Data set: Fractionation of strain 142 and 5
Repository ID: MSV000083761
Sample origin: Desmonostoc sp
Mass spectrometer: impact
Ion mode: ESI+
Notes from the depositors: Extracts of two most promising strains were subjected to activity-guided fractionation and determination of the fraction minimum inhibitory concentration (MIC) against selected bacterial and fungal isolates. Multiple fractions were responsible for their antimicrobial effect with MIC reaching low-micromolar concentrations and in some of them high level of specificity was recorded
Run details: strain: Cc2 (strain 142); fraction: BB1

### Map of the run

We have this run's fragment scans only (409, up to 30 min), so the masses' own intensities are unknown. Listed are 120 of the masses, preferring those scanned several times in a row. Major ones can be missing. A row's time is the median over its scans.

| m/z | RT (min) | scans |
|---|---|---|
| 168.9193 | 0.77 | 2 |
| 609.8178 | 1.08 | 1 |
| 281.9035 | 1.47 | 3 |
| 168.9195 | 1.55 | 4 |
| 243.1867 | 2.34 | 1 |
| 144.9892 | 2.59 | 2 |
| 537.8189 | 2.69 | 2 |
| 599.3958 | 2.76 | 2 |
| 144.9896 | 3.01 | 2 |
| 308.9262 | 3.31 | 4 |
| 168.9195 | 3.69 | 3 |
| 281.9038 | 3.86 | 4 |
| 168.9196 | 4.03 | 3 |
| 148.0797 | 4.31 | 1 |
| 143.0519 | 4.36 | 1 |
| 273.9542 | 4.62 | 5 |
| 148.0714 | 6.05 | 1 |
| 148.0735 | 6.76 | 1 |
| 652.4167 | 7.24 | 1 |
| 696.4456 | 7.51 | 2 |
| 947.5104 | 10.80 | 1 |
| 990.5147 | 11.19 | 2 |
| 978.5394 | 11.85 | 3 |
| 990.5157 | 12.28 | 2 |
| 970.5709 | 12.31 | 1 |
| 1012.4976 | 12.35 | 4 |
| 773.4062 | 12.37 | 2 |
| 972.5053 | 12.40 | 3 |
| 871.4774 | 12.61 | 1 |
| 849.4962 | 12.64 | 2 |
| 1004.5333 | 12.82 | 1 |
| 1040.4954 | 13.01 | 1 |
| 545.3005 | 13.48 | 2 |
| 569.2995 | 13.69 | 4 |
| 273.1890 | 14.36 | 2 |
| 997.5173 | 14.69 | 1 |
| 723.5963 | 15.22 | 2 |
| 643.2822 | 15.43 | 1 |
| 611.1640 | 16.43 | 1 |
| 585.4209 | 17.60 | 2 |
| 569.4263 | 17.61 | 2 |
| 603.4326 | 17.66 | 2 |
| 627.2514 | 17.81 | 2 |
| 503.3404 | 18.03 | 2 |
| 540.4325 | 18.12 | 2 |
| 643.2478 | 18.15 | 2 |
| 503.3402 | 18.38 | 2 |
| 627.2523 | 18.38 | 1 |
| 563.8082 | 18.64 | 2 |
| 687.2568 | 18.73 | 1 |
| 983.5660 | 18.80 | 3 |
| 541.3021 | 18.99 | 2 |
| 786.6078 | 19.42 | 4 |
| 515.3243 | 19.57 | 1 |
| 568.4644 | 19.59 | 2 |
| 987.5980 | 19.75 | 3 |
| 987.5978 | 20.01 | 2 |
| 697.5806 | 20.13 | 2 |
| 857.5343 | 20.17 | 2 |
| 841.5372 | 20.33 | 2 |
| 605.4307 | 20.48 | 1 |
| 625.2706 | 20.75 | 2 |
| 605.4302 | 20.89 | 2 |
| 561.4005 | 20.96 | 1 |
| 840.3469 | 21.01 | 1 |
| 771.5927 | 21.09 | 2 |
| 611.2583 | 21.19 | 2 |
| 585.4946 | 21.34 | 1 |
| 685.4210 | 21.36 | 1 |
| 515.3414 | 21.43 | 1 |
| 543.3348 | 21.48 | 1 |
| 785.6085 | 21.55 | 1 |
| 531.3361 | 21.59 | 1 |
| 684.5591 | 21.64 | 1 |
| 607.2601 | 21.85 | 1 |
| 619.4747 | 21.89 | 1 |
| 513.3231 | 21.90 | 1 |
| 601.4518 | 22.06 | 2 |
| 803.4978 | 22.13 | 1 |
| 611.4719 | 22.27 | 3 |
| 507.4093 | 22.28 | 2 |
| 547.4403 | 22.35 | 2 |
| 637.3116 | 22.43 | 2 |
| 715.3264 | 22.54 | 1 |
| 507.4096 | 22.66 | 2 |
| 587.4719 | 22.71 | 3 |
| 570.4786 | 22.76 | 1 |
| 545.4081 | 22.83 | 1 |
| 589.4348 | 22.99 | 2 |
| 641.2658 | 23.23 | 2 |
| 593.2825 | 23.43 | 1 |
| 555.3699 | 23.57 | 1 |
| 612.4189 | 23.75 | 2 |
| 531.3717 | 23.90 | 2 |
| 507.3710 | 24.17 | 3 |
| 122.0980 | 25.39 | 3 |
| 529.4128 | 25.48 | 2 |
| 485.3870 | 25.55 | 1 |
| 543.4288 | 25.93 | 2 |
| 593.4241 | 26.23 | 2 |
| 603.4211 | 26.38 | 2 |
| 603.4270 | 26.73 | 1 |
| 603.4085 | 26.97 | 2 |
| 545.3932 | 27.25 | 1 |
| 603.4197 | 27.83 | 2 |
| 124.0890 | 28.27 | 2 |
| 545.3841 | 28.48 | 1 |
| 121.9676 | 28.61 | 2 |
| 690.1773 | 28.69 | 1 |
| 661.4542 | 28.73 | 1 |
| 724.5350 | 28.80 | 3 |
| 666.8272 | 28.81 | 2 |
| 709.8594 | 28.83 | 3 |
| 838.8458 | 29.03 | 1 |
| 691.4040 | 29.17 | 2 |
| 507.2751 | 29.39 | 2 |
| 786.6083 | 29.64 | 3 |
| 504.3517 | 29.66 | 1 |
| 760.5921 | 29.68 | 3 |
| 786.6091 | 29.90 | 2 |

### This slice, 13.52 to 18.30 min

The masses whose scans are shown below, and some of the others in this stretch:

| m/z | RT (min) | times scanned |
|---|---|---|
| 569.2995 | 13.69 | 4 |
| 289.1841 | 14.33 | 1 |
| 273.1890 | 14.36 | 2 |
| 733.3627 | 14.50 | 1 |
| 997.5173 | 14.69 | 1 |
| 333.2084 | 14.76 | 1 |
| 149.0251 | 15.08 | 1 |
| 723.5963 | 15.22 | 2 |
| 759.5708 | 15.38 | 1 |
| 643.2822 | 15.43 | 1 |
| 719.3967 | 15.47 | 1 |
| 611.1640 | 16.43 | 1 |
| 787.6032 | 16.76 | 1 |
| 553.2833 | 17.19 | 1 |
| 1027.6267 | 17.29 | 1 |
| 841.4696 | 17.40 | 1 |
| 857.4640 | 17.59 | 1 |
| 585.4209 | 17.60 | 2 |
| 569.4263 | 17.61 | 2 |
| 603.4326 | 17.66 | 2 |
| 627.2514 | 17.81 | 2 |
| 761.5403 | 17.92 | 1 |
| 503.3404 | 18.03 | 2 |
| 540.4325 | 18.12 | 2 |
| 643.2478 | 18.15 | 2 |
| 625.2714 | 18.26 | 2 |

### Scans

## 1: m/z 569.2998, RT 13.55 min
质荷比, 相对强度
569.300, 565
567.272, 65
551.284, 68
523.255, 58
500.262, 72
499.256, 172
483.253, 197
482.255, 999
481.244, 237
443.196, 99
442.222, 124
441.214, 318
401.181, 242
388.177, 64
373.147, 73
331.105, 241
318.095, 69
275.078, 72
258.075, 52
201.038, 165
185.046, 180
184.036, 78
Ion formula probably C27H46NaO11+. This ion alone may not settle the call. Confidence 0.59.
Peaks: 201.038: C6H10NaO6+; 373.147: C15H26NaO9+; 523.255: C25H40NaO10+; 551.284: C27H44NaO10+; 569.300: C27H46NaO11+ precursor

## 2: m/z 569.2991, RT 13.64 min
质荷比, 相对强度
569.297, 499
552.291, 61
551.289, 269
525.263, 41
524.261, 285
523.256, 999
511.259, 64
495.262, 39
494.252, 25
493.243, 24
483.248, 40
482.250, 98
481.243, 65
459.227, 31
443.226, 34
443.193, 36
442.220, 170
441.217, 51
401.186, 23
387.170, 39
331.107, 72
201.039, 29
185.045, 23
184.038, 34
Neutral losses: H2O to 551.289, C2H6O to 523.256. Candidate ion formulas, none certain: C28H42N4NaO7+ 0.16. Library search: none.

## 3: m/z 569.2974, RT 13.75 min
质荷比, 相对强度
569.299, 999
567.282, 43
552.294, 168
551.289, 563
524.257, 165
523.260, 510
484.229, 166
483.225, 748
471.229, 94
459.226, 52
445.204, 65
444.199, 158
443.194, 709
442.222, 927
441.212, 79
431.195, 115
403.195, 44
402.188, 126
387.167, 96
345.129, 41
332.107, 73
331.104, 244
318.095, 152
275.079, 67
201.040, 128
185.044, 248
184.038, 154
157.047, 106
Neutral losses: H2O to 551.289. Candidate ion formulas, none certain: C27H46NaO11+ 0.24. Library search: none.

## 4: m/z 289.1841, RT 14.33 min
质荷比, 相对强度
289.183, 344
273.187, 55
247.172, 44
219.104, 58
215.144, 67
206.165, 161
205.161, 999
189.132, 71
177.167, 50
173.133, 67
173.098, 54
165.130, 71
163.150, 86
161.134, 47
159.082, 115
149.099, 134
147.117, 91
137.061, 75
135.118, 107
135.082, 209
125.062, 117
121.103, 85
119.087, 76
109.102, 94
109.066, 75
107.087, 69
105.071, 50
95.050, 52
Low-mass fragments fit 163.150 C12H19+, 121.103 C9H13+, 119.087 C9H11+, 105.071 C8H9+. Candidate ion formulas, none certain: C18H25O3+ 0.17; C15H29O3S+ 0.11. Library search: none.

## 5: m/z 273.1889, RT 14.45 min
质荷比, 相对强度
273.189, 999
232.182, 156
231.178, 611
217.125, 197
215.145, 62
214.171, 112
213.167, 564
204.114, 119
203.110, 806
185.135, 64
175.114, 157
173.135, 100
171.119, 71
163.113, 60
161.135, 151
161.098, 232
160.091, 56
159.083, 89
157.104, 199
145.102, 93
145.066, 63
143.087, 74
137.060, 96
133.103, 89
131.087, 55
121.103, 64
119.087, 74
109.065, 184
Composition C18H25O2+; not identified further. Confidence 1.00.
Peaks: 109.065: C7H9O+; 119.087: C9H11+; 121.103: C9H13+; 131.087: C10H11+; 133.103: C10H13+; 137.060: C8H9O2+; 143.087: C11H11+; 145.066: C10H9O+; 145.102: C11H13+; 157.104: C12H13+; 159.083: C11H11O+; 161.098: C11H13O+; 161.135: C12H17+; 163.113: C11H15O+; 171.119: C13H15+; 173.135: C13H17+; 175.114: C12H15O+; 185.135: C14H17+; 203.110: C13H15O2+; 213.167: C16H21+; 215.145: C15H19O+; 217.125: C14H17O2+; 231.178: C16H23O+; 273.189: C18H25O2+ precursor

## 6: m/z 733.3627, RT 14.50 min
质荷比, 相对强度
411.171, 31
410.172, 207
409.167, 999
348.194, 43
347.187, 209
Candidate ion formulas, none certain: C42H53O11+ 0.14. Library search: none.

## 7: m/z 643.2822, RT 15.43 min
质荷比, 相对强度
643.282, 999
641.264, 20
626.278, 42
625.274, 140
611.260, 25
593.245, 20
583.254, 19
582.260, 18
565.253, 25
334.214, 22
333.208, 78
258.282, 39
Ion formula probably C35H39N4O8+. Confidence 0.52.
Peaks: 565.253: C33H33N4O5+; 593.245: C34H33N4O6+; 611.260: C34H35N4O7+; 625.274: C35H37N4O7+; 643.282: C35H39N4O8+ precursor
Structure candidates for C35H38N4O8 [M+H]+, most likely first: CCC1c2cc3[nH]c4c(c3C)C(=O)OC(O)(C(=O)O)c4c3nc(cc4[nH]c(cc(n2)C1C)c(C(C)=O)c4C)C(C)C3CCC(=O)OC: 11%; other: 89%

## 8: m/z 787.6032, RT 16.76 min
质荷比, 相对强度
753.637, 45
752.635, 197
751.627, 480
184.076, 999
Ion formula probably C43H84N2O8P+.

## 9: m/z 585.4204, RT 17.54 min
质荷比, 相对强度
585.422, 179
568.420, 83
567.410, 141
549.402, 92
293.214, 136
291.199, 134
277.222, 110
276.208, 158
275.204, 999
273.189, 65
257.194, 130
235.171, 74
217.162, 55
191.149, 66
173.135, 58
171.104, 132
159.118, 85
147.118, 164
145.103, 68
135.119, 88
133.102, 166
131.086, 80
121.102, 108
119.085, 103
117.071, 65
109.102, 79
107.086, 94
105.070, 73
Composition C36H57O6+; not identified further. Confidence 0.95.
Peaks: 105.070: C8H9+; 107.086: C8H11+; 109.102: C8H13+; 117.071: C9H9+; 119.085: C9H11+; 121.102: C9H13+; 131.086: C10H11+; 133.102: C10H13+; 135.119: C10H15+; 145.103: C11H13+; 147.118: C11H15+; 159.118: C12H15+; 171.104: C9H15O3+; 173.135: C13H17+; 217.162: C15H21O+; 235.171: C15H23O2+; 257.194: C18H25O+; 273.189: C18H25O2+; 275.204: C18H27O2+; 291.199: C18H27O3+; 293.214: C18H29O3+; 549.402: C36H53O4+; 567.410: C36H55O5+; 585.422: C36H57O6+ precursor

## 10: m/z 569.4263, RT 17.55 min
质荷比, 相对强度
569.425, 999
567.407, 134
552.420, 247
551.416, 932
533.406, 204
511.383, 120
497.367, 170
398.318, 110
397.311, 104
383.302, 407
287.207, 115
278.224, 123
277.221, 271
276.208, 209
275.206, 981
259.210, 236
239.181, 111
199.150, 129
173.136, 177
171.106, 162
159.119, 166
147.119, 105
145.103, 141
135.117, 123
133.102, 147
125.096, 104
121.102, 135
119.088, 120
C36H57O5+; most likely C36H56O5 as [M+H]+. No structure assigned. Confidence 0.73.
Peaks: 119.088: C9H11+; 121.102: C9H13+; 125.096: C8H13O+; 133.102: C10H13+; 135.117: C10H15+; 145.103: C11H13+; 147.119: C11H15+; 159.119: C12H15+; 173.136: C13H17+; 199.150: C15H19+; 239.181: C18H23+; 259.210: C18H27O+; 275.206: C18H27O2+; 277.221: C18H29O2+; 383.302: C26H39O2+; 397.311: C27H41O2+; 497.367: C32H49O4+; 511.383: C33H51O4+; 533.406: C36H53O3+; 551.416: C36H55O4+; 569.425: C36H57O5+ precursor

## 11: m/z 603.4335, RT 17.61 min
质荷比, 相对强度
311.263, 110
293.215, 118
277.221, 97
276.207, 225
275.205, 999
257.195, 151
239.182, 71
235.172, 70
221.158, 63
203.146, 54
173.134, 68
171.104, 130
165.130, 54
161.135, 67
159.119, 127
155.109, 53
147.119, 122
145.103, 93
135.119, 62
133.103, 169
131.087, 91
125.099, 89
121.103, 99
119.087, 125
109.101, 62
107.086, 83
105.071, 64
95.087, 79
Ion formula probably C36H59O7+. This ion alone may not settle the call. Confidence 0.60.
Peaks: 95.087: C7H11+; 105.071: C8H9+; 107.086: C8H11+; 109.101: C8H13+; 119.087: C9H11+; 121.103: C9H13+; 125.099: C8H13O+; 131.087: C10H11+; 133.103: C10H13+; 135.119: C10H15+; 145.103: C11H13+; 147.119: C11H15+; 155.109: C9H15O2+; 159.119: C12H15+; 161.135: C12H17+; 165.130: C11H17O+; 171.104: C9H15O3+; 173.134: C13H17+; 203.146: C14H19O+; 221.158: C14H21O2+; 235.172: C15H23O2+; 239.182: C18H23+; 257.195: C18H25O+; 275.205: C18H27O2+; 277.221: C18H29O2+; 293.215: C18H29O3+; 311.263: C19H35O3+

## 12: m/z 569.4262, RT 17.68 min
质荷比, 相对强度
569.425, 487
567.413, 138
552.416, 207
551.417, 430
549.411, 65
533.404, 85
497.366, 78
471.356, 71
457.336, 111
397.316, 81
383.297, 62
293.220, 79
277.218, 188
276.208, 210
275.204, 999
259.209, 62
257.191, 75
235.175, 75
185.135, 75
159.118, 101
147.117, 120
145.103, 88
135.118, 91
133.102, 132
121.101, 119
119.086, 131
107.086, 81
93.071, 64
C36H57O5+; most likely C36H56O5 as [M+H]+. No structure assigned. Confidence 0.74.
Peaks: 93.071: C7H9+; 107.086: C8H11+; 119.086: C9H11+; 121.101: C9H13+; 133.102: C10H13+; 135.118: C10H15+; 145.103: C11H13+; 147.117: C11H15+; 159.118: C12H15+; 185.135: C14H17+; 257.191: C18H25O+; 259.209: C18H27O+; 275.204: C18H27O2+; 277.218: C18H29O2+; 383.297: C26H39O2+; 397.316: C27H41O2+; 457.336: C29H45O4+; 497.366: C32H49O4+; 533.404: C36H53O3+; 551.417: C36H55O4+; 569.425: C36H57O5+ precursor

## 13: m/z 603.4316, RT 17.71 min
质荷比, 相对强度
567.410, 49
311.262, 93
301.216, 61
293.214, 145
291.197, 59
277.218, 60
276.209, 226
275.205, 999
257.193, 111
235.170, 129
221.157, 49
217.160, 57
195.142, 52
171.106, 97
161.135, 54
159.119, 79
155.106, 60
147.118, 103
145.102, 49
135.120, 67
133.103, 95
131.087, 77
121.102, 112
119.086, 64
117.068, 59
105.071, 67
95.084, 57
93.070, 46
Ion formula probably C36H59O7+. This ion alone may not settle the call. Confidence 0.81.
Peaks: 93.070: C7H9+; 105.071: C8H9+; 119.086: C9H11+; 121.102: C9H13+; 131.087: C10H11+; 133.103: C10H13+; 135.120: C10H15+; 145.102: C11H13+; 147.118: C11H15+; 155.106: C9H15O2+; 159.119: C12H15+; 161.135: C12H17+; 195.142: C12H19O2+; 217.160: C15H21O+; 221.157: C14H21O2+; 235.170: C15H23O2+; 257.193: C18H25O+; 275.205: C18H27O2+; 277.218: C18H29O2+; 291.197: C18H27O3+; 293.214: C18H29O3+; 301.216: C20H29O2+; 311.262: C19H35O3+; 567.410: C36H55O5+

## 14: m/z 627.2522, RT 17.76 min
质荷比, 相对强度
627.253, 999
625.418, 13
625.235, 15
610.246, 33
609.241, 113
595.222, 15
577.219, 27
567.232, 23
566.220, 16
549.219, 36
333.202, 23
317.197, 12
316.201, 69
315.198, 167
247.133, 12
Neutral losses: H2O to 609.241, C2H4O2 to 567.232. Candidate ion formulas, none certain: C39H35N2O6+ 0.28. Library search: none.

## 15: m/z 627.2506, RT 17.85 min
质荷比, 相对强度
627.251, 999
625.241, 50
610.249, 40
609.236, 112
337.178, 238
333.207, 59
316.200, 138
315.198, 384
Neutral losses: H2O to 609.236. Candidate ion formulas, none certain: C34H35N4O8+ 0.17. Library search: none.

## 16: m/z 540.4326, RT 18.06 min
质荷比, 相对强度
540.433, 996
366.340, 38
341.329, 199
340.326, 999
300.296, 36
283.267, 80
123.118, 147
C31H58NO6+; most likely C31H57NO6 as [M+H]+. No structure assigned. Confidence 0.81. Likely class: Fatty Acyls.
Peaks: 123.118: C9H15+; 283.267: C18H35O2+; 340.326: C21H42NO2+; 540.433: C31H58NO6+ precursor
Structure candidates for C31H57NO6 [M+H]+, most likely first: CCCCCCCCCCCCCCCC(=O)OCCN1C(C)(C)CC(OC(=O)CCC(=O)O)CC1(C)C (in silico): 23%; other: 77%

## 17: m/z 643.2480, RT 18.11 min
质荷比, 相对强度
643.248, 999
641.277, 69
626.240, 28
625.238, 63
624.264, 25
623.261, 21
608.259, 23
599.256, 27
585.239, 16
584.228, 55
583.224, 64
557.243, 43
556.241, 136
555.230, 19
Neutral losses: H2O to 625.238, CO2 to 599.256, C2H4O2 to 583.224. No formula scored well. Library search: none.

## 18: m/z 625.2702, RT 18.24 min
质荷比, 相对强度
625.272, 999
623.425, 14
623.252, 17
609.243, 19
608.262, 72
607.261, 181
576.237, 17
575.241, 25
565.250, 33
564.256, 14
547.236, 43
Neutral losses: H2O to 607.261, C2H4O2 to 565.250. Candidate ion formulas, none certain: C35H37N4O7+ 0.18. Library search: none.

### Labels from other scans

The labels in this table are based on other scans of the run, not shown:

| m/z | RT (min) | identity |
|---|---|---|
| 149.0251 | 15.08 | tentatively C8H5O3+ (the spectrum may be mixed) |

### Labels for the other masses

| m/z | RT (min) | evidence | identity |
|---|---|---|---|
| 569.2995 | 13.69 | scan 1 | tentatively C27H46NaO11+ |
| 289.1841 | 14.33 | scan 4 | not assigned |
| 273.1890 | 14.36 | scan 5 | C18H25O2+ |
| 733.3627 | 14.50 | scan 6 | not assigned |
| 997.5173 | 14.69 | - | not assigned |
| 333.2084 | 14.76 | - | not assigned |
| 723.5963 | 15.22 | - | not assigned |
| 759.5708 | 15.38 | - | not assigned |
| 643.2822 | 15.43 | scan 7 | tentatively C35H39N4O8+ |
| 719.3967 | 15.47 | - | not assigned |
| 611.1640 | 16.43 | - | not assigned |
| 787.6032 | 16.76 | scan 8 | tentatively C43H84N2O8P+ |
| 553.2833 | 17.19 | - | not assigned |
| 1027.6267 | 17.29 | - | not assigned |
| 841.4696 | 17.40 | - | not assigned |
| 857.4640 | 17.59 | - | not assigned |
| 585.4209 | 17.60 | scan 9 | C36H57O6+ |
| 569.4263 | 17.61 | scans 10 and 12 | probably C36H56O5 [M+H]+ |
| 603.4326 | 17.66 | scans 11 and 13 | tentatively C36H59O7+ |
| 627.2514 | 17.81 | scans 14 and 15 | not assigned |
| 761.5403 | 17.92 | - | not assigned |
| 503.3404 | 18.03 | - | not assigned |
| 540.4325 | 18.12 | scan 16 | probably C31H57NO6 [M+H]+ |
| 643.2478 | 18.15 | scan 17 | not assigned |
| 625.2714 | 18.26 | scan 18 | not assigned |